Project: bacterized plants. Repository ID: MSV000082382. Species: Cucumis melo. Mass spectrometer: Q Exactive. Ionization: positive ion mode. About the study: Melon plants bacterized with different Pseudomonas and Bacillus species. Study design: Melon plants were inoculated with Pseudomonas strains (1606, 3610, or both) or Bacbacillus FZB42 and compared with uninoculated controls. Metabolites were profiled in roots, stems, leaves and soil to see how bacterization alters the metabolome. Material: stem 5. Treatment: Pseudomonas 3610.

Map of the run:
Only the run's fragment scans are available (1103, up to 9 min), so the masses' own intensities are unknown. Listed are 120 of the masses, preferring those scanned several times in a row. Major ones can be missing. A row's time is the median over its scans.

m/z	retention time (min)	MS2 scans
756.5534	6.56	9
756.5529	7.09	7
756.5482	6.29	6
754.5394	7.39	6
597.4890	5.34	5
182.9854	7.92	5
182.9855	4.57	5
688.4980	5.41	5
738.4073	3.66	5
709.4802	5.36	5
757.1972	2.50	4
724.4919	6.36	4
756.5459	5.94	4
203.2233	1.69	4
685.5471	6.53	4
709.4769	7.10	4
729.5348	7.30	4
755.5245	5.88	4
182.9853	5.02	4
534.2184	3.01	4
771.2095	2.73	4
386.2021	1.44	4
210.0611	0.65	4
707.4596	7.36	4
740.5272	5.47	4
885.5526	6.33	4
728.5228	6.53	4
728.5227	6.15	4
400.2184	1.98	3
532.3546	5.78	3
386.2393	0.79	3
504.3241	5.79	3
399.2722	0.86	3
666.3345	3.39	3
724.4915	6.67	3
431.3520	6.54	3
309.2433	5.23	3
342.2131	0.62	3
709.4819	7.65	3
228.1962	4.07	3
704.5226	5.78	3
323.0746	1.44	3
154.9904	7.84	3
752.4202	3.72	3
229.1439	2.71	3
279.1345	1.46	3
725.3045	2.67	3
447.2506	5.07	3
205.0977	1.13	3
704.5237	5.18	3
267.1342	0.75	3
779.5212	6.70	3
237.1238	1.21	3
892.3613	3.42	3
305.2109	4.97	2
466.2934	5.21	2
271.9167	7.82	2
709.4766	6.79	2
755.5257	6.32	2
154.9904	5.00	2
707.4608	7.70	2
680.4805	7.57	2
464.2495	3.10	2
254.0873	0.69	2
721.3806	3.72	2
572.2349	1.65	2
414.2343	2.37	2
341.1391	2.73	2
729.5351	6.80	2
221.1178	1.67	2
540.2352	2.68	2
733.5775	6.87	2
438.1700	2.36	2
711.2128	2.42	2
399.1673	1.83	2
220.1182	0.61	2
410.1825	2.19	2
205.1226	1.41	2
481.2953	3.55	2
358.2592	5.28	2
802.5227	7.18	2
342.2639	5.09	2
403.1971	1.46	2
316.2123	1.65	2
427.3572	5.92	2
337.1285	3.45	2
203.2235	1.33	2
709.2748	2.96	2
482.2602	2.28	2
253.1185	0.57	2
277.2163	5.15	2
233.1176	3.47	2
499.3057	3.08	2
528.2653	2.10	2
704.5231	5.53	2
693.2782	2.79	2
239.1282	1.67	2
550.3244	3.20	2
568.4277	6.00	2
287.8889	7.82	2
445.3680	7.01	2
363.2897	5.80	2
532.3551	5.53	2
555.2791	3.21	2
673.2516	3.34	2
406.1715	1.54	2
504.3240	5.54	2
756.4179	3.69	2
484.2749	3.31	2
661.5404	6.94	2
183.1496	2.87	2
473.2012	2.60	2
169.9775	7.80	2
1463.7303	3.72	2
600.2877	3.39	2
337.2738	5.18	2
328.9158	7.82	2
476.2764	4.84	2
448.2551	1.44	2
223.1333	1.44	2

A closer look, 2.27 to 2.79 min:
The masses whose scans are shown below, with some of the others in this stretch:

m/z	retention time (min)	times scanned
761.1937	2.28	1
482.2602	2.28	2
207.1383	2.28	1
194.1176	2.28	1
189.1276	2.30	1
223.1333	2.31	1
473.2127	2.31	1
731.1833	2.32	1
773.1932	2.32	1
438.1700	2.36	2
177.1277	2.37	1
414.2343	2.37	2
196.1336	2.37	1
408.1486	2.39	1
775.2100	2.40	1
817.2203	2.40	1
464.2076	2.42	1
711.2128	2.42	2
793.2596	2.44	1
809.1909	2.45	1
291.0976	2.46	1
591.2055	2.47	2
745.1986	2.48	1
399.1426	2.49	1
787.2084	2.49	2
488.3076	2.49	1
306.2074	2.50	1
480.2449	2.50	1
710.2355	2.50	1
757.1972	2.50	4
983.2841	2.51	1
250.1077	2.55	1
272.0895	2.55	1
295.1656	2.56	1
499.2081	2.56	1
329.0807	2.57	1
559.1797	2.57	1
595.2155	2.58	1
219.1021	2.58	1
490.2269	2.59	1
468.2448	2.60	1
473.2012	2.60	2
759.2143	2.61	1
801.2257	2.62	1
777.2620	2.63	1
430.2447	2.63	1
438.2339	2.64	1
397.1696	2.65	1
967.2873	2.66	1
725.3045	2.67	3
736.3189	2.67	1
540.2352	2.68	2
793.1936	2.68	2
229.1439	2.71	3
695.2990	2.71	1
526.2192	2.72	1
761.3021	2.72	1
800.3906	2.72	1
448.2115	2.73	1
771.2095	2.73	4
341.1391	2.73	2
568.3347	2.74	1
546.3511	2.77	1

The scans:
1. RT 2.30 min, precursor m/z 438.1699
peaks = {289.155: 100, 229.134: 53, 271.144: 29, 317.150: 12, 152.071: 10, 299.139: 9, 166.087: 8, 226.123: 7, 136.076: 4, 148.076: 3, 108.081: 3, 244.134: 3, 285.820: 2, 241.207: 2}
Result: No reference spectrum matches. Ranked ion formulas (unconfirmed): C20H28N3O6S+, score 0.57. Top candidate: [M+H]+ of C20H27N3O6S. Low-mass fragments fit 166.087 C9H12NO2+, 152.071 C8H10NO2+.

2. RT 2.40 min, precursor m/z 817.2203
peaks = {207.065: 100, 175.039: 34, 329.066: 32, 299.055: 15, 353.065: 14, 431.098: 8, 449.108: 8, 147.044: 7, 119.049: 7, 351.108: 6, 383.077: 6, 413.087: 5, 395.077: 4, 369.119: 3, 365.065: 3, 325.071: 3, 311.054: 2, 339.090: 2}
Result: Tentatively 7-O-(6-sinapoylglucosyl)isoorientin, COc1cc(C=CC(=O)OCC2OC(Oc3cc4oc(-c5ccc(O)c(O)c5)cc(=O)c4c(O)c3C3OC(CO)C(O)C(O)C3O)C(O)C(O)C2O)cc(OC)c1O or a related isomer (C38H40O20, [M+H]+). (p = 0.53). Class: Flavonoids.
Possible structures for C38H40O20 [M+H]+ (probability): 7-O-(6-sinapoylglucosyl)isoorientin, COc1cc(C=CC(=O)OCC2OC(Oc3cc4oc(-c5ccc(O)c(O)c5)cc(=O)c4c(O)c3C3OC(CO)C(O)C(O)C3O)C(O)C(O)C2O)cc(OC)c1O 0.27; other 0.73

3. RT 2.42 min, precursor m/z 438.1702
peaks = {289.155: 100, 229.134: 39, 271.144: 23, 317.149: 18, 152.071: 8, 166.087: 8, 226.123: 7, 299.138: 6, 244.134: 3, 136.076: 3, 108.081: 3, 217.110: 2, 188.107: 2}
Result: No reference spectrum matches. Ranked ion formulas (unconfirmed): C20H28N3O6S+, score 0.71. Top candidate: [M+H]+ of C20H27N3O6S. Low-mass fragments fit 166.087 C9H12NO2+, 152.071 C8H10NO2+.

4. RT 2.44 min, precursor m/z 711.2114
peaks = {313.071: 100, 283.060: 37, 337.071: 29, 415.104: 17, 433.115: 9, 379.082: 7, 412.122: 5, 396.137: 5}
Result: Tentatively CC1OC(OC2C(c3c(OC4OCC(O)C(O)C4O)cc4oc(-c5ccc(O)cc5)cc(=O)c4c3O)OC(CO)C(O)C2O)C(O)C(O)C1O or a related isomer (C32H38O18, [M+H]+). (p = 0.53)

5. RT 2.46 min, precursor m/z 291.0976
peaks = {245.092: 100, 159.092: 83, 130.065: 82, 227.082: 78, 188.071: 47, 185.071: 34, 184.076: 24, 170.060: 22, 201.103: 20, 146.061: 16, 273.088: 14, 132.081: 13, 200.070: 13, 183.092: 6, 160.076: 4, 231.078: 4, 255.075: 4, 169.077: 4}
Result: [M+H]+ of C14H14N2O5; best candidate, uncertain: Malonyltryptophan, O=C(O)CC(=O)NC(Cc1c[nH]c2ccccc12)C(=O)O. (p = 0.68).
Possible structures for C14H14N2O5 [M+H]+ (probability): Malonyltryptophan, O=C(O)CC(=O)NC(Cc1c[nH]c2ccccc12)C(=O)O 0.68; other 0.32

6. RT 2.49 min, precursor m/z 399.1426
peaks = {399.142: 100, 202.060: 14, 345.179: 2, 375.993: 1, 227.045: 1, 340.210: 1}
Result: Composition C20H24NaO7+; not identified further. This scan alone may not settle the call. (p = 0.93)

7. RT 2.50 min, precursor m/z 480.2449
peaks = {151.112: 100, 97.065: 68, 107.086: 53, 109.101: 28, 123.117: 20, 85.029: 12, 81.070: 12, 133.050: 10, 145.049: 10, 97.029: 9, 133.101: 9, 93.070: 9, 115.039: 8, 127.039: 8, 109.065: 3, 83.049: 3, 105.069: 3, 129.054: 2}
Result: Ion C21H38NO11+, likely [M+NH4]+ of C21H34O11; structure open. (p = 0.99)

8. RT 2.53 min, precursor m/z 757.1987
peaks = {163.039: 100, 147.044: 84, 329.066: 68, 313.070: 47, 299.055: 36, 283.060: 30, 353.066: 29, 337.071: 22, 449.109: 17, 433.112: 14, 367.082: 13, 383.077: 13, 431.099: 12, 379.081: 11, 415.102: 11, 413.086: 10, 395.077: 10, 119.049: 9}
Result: Ion C36H37O18+, likely [M+H]+ of C36H36O18; structure open. (p = 0.97)

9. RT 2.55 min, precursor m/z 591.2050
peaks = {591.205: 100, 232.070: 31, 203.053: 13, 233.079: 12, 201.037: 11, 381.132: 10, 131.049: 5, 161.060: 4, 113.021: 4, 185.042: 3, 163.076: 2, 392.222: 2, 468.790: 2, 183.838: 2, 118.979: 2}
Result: Tentatively Guaiacylglycerol beta-sinapyl ether 7-O-glucoside, COc1cc(C(OC2OC(CO)C(O)C(O)C2O)C(CO)Oc2c(OC)cc(C=CCO)cc2OC)ccc1O or a related isomer (C27H36O13, [M+Na]+). (p = 0.65)

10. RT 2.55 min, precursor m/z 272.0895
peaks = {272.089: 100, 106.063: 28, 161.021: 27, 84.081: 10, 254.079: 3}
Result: Ion C13H15NNaO4+, likely [M+Na]+ of C13H15NO4; structure open. (p = 0.78).
Possible structures for C13H15NO4 [M+Na]+ (probability): 1-(3-hydroxybenzoyl)piperidine-2-carboxylic acid, O=C(O)C1CCCCN1C(=O)c1cccc(O)c1 0.17; other 0.83

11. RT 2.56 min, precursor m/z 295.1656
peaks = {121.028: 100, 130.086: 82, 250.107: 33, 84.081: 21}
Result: Formula only (level 4): C15H22N2O4, [M+H]+.

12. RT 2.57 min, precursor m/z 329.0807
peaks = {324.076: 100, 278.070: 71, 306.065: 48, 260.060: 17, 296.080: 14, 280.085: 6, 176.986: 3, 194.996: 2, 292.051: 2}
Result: Reads as metal adduct ion. (p = 0.52)

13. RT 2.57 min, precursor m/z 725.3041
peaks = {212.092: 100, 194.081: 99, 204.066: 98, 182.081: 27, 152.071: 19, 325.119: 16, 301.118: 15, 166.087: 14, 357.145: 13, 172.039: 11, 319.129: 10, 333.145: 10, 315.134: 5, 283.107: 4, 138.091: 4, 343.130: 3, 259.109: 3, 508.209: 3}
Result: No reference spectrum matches. Ranked ion formulas (unconfirmed): C36H45N4O12+, score 0.10. Low-mass fragments fit 166.087 C9H12NO2+, 152.071 C8H10NO2+.

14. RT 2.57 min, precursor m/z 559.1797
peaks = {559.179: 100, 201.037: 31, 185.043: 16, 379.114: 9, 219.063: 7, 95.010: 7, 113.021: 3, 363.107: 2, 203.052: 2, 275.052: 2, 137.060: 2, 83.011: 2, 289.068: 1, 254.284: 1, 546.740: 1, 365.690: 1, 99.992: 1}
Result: Ion C26H32NaO12+, likely [M+Na]+ of C26H32O12; structure open. (p = 0.72).
Possible structures for C26H32O12 [M+Na]+ (probability): 1-Hydroxypinoresinol 1-O-glucoside, COc1cc(C2OCC3(OC4OC(CO)C(O)C(O)C4O)C(c4ccc(O)c(OC)c4)OCC23)ccc1O 0.08; COc1cc(C(=O)C(CO)Oc2ccc(C=CCOC3OC(CO)C(O)C(O)C3O)cc2OC)ccc1O (in silico) 0.08; other 0.84

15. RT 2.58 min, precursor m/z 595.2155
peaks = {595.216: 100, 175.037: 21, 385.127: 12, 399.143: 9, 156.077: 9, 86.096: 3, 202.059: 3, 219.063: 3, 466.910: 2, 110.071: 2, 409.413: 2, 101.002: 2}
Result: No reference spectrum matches. No formula scored well. Low-mass fragments fit 156.077 C6H10N3O2+, 110.071 C5H8N3+, 86.096 C5H12N+. Often a marker: 86.096 (leucine or isoleucine immonium); isomers are possible.

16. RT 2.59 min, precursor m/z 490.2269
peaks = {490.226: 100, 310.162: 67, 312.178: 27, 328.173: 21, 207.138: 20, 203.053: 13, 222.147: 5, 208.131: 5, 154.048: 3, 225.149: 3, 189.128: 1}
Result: Ion C20H37NNaO11+, likely [M+Na]+ of C20H37NO11; structure open. (p = 0.95)

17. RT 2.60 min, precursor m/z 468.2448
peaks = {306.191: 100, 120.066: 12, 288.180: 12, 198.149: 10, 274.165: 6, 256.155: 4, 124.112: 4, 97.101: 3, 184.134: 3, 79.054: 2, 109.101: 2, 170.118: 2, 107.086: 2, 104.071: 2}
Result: Comes out with scan 16, and the two masses fit one molecule, C20H37NO11, as [M+Na]+ there and [M+H]+ here. That would make the ion C20H38NO11+.

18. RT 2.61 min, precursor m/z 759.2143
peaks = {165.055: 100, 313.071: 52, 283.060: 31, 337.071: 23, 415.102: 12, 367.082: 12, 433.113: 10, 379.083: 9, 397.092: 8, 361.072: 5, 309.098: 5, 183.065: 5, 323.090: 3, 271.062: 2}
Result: Ion C36H39O18+, likely [M+H]+ of C36H38O18; structure open. (p = 1.00)

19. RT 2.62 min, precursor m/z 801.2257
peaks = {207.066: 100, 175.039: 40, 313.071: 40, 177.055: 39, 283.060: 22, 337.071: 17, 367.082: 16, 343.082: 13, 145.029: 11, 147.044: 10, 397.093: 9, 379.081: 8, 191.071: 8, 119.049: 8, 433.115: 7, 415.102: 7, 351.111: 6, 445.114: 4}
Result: Tentatively 6'''-O-Sinapoylsaponarin, COc1cc(C=CC(=O)OCC2OC(Oc3cc4oc(-c5ccc(O)cc5)cc(=O)c4c(O)c3C3OC(CO)C(O)C(O)C3O)C(O)C(O)C2O)cc(OC)c1O or a related isomer (C38H40O19, [M+H]+). (p = 0.52).
Possible structures for C38H40O19 [M+H]+ (probability): 6'''-O-Sinapoylsaponarin, COc1cc(C=CC(=O)OCC2OC(Oc3cc4oc(-c5ccc(O)cc5)cc(=O)c4c(O)c3C3OC(CO)C(O)C(O)C3O)C(O)C(O)C2O)cc(OC)c1O 0.15; 2''-O-(6-sinapoylglucosyl)isovitexin, COc1cc(C=CC(=O)OCC2OC(OC3C(c4c(O)cc5oc(-c6ccc(O)cc6)cc(=O)c5c4O)OC(CO)C(O)C3O)C(O)C(O)C2O)cc(OC)c1O 0.09; other 0.76

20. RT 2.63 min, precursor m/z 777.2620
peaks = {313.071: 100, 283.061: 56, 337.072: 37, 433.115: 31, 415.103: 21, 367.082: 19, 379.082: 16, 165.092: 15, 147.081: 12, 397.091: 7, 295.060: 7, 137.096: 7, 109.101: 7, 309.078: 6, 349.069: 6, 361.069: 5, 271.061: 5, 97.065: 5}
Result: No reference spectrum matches. No formula scored well. Low-mass fragments fit 165.092 C10H13O2+, 137.096 C9H13O+, 109.101 C8H13+.

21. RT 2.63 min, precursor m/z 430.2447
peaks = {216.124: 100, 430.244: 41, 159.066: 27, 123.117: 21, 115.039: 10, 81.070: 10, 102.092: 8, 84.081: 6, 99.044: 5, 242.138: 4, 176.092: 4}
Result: [M+H]+ of C21H35NO8, probably COC(=O)CCC(=O)OCCN1C(C)(C)CC(OC(=O)CCC(=O)OC)CC1(C)C. (p = 0.78).
Possible structures for C21H35NO8 [M+H]+ (probability): COC(=O)CCC(=O)OCCN1C(C)(C)CC(OC(=O)CCC(=O)OC)CC1(C)C 0.78; other 0.22

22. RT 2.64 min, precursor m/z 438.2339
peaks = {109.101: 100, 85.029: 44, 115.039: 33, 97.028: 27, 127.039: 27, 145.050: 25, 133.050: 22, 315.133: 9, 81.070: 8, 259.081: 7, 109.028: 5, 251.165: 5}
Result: Ion C19H36NO10+, likely [M+NH4]+ of C19H32O10; structure open. (p = 0.99)

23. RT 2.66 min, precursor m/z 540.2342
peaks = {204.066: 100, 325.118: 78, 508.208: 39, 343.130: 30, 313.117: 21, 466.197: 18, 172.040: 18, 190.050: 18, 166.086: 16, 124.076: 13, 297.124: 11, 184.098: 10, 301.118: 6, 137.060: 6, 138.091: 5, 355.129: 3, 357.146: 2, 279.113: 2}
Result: Best ion formula, uncertain: C28H34N3O8+. (p = 0.66)

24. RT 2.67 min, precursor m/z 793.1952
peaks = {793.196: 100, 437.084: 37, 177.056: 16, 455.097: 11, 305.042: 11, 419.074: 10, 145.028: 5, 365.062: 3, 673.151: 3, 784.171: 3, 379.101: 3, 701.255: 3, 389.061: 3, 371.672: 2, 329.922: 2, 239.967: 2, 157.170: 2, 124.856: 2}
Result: Ion C37H38NaO18+, likely [M+Na]+ of C37H38O18; structure open. (p = 0.97).
Possible structures for C37H38O18 [M+Na]+ (probability): 2''-O-(6-feruloylglucosyl)isovitexin, COc1cc(C=CC(=O)OCC2OC(OC3C(c4c(O)cc5oc(-c6ccc(O)cc6)cc(=O)c5c4O)OC(CO)C(O)C3O)C(O)C(O)C2O)ccc1O 0.27; 6'''-Feruloylsaponarin, COc1cc(C=CC(=O)OCC2OC(Oc3cc4oc(-c5ccc(O)cc5)cc(=O)c4c(O)c3C3OC(CO)C(O)C(O)C3O)C(O)C(O)C2O)ccc1O 0.12; other 0.61

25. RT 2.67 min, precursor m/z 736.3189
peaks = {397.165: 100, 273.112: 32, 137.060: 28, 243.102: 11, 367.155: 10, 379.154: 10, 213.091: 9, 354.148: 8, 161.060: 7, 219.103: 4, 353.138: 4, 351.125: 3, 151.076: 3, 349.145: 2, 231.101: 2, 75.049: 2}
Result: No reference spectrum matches. Ranked ion formulas (unconfirmed): C36H50NO15+, score 0.54.

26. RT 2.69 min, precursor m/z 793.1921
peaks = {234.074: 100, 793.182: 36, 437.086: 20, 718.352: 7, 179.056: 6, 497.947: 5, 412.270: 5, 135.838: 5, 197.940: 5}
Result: Ion C37H38NaO18+, likely [M+Na]+ of C37H38O18; structure open. This scan alone may not settle the call. (p = 0.90).
Possible structures for C37H38O18 [M+Na]+ (probability): 2''-O-(6-feruloylglucosyl)isovitexin, COc1cc(C=CC(=O)OCC2OC(OC3C(c4c(O)cc5oc(-c6ccc(O)cc6)cc(=O)c5c4O)OC(CO)C(O)C3O)C(O)C(O)C2O)ccc1O 0.22; 6'''-Feruloylsaponarin, COc1cc(C=CC(=O)OCC2OC(Oc3cc4oc(-c5ccc(O)cc5)cc(=O)c4c(O)c3C3OC(CO)C(O)C(O)C3O)C(O)C(O)C2O)ccc1O 0.09; other 0.69

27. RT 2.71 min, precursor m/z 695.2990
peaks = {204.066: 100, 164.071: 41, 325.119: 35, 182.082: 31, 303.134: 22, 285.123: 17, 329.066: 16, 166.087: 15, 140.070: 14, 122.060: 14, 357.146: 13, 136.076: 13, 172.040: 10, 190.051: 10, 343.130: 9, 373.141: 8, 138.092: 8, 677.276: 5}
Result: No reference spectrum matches. Ranked ion formulas (unconfirmed): C28H47N4O16+, score 0.34. Low-mass fragments fit 166.087 C9H12NO2+, 138.092 C8H12NO+, 136.076 C8H10NO+, 122.060 C7H8NO+.

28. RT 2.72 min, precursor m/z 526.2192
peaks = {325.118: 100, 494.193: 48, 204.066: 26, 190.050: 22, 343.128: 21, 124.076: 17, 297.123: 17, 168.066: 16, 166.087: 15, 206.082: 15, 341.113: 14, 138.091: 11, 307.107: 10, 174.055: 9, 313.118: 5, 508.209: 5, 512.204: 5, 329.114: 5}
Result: Ion C27H32N3O8+, likely [M+H]+ of C27H31N3O8; structure open. (p = 0.80)

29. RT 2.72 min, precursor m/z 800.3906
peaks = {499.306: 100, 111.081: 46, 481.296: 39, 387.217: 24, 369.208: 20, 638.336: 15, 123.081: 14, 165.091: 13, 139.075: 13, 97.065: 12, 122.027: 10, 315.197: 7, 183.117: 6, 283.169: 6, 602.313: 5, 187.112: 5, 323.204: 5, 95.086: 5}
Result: Ion C39H62NO14S+, likely [M+H]+ of C39H61NO14S; structure open. (p = 0.75). Class: Steroids and steroid derivatives.
Possible structures for C39H61NO14S [M+H]+ (probability): CC1(C)C(=O)C(OC2OC(CO)C(O)C(O)C2O)CC2C1=CCC1C2(C)C(=O)CC2(C)C(C(C)(O)C(=O)CC(SCC(N)C(=O)O)C(C)(C)O)C(O)CC12C (in silico) 0.14; other 0.86

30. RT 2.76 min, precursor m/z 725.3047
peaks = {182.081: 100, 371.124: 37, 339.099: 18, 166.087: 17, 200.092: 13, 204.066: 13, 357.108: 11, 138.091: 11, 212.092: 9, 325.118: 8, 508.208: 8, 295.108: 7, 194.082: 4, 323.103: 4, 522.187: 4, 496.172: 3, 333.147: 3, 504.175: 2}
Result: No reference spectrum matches. No formula scored well. Low-mass fragments fit 166.087 C9H12NO2+, 138.091 C8H12NO+.

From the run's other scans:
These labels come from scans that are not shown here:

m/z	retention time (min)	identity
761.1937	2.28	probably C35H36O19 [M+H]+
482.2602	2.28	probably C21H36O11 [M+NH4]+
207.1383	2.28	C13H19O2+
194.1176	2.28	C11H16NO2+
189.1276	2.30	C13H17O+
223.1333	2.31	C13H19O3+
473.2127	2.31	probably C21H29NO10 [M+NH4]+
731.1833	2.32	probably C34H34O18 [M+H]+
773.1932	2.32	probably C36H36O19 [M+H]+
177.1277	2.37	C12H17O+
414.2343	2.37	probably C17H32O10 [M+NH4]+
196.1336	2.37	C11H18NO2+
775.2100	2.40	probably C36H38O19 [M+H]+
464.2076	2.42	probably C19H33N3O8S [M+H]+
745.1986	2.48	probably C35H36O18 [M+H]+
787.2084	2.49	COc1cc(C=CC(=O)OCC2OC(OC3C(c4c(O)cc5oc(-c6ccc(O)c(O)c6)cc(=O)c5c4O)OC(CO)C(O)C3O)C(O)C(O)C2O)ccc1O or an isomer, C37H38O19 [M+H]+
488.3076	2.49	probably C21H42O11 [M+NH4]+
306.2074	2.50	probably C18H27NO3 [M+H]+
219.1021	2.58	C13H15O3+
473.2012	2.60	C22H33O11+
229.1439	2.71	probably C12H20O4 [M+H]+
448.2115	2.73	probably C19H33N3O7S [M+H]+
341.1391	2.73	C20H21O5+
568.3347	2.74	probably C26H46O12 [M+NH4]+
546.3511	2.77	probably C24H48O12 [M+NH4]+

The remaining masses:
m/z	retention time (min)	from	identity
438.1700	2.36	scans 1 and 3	not assigned
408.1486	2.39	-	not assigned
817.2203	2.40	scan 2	tentatively 7-O-(6-sinapoylglucosyl)isoorientin or an isomer, C38H40O20 [M+H]+
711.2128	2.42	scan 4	tentatively CC1OC(OC2C(c3c(OC4OCC(O)C(O)C4O)cc4oc(-c5ccc(O)cc5)cc(=O)c4c3O)OC(CO)C(O)C2O)C(O)C(O)C1O or an isomer, C32H38O18 [M+H]+
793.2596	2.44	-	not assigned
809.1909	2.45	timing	probably [M+Na]+ of the molecule that gives 787.2084 (C37H38O19)
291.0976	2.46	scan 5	tentatively Malonyltryptophan, C14H14N2O5 [M+H]+
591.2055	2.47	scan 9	tentatively Guaiacylglycerol beta-sinapyl ether 7-O-glucoside or an isomer, C27H36O13 [M+Na]+
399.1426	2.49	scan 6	probably C20H24NaO7+
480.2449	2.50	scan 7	probably C21H34O11 [M+NH4]+
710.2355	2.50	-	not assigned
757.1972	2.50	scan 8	probably C36H36O18 [M+H]+
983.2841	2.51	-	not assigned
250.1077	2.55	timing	probably [M+H]+ of the molecule that gives 272.0895 (C13H15NO4)
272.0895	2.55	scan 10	probably C13H15NO4 [M+Na]+
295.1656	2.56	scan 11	probably C15H22N2O4 [M+H]+
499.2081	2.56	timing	probably [2M+H]+ of the molecule that gives 272.0895 (C13H15NO4)
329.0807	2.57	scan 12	probably a metal adduct ion
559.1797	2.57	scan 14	probably C26H32O12 [M+Na]+
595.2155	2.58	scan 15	not assigned
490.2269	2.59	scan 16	probably C20H37NO11 [M+Na]+
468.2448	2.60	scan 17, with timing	probably [M+H]+ of the molecule that gives 490.2269 (C20H37NO11)
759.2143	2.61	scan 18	probably C36H38O18 [M+H]+
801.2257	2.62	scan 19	tentatively 6'''-O-Sinapoylsaponarin or an isomer, C38H40O19 [M+H]+
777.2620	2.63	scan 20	not assigned
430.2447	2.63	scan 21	likely COC(=O)CCC(=O)OCCN1C(C)(C)CC(OC(=O)CCC(=O)OC)CC1(C)C, C21H35NO8 [M+H]+, usually a lab contaminant
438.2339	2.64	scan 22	probably C19H32O10 [M+NH4]+
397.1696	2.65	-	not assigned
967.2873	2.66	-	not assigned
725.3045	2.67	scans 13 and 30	not assigned
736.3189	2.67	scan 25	not assigned
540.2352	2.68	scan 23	tentatively C28H34N3O8+
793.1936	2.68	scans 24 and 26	probably C37H38O18 [M+Na]+
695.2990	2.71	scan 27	not assigned
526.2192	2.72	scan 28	probably C27H31N3O8 [M+H]+
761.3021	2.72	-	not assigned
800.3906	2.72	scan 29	probably C39H61NO14S [M+H]+
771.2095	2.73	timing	probably [M+H]+ of the molecule that gives 793.1936 (C37H38O18)

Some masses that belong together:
- At 2.49 min, 2 masses probably come from one molecule, COc1cc(C=CC(=O)OCC2OC(OC3C(c4c(O)cc5oc(-c6ccc(O)c(O)c6)cc(=O)c5c4O)OC(CO)C(O)C3O)C(O)C(O)C2O)ccc1O or an isomer (C37H38O19): 787.2084 [M+H]+ and 809.1909 [M+Na]+.
- At 2.55 min, 3 masses probably come from one molecule, C13H15NO4: 272.0895 [M+Na]+, 250.1077 [M+H]+ and 499.2081 [2M+H]+.
- At 2.59 min, 2 masses probably come from one molecule, C20H37NO11: 490.2269 [M+Na]+ and 468.2448 [M+H]+.
- At 2.68 min, 2 masses probably come from one molecule, C37H38O18: 793.1936 [M+Na]+ and 771.2095 [M+H]+.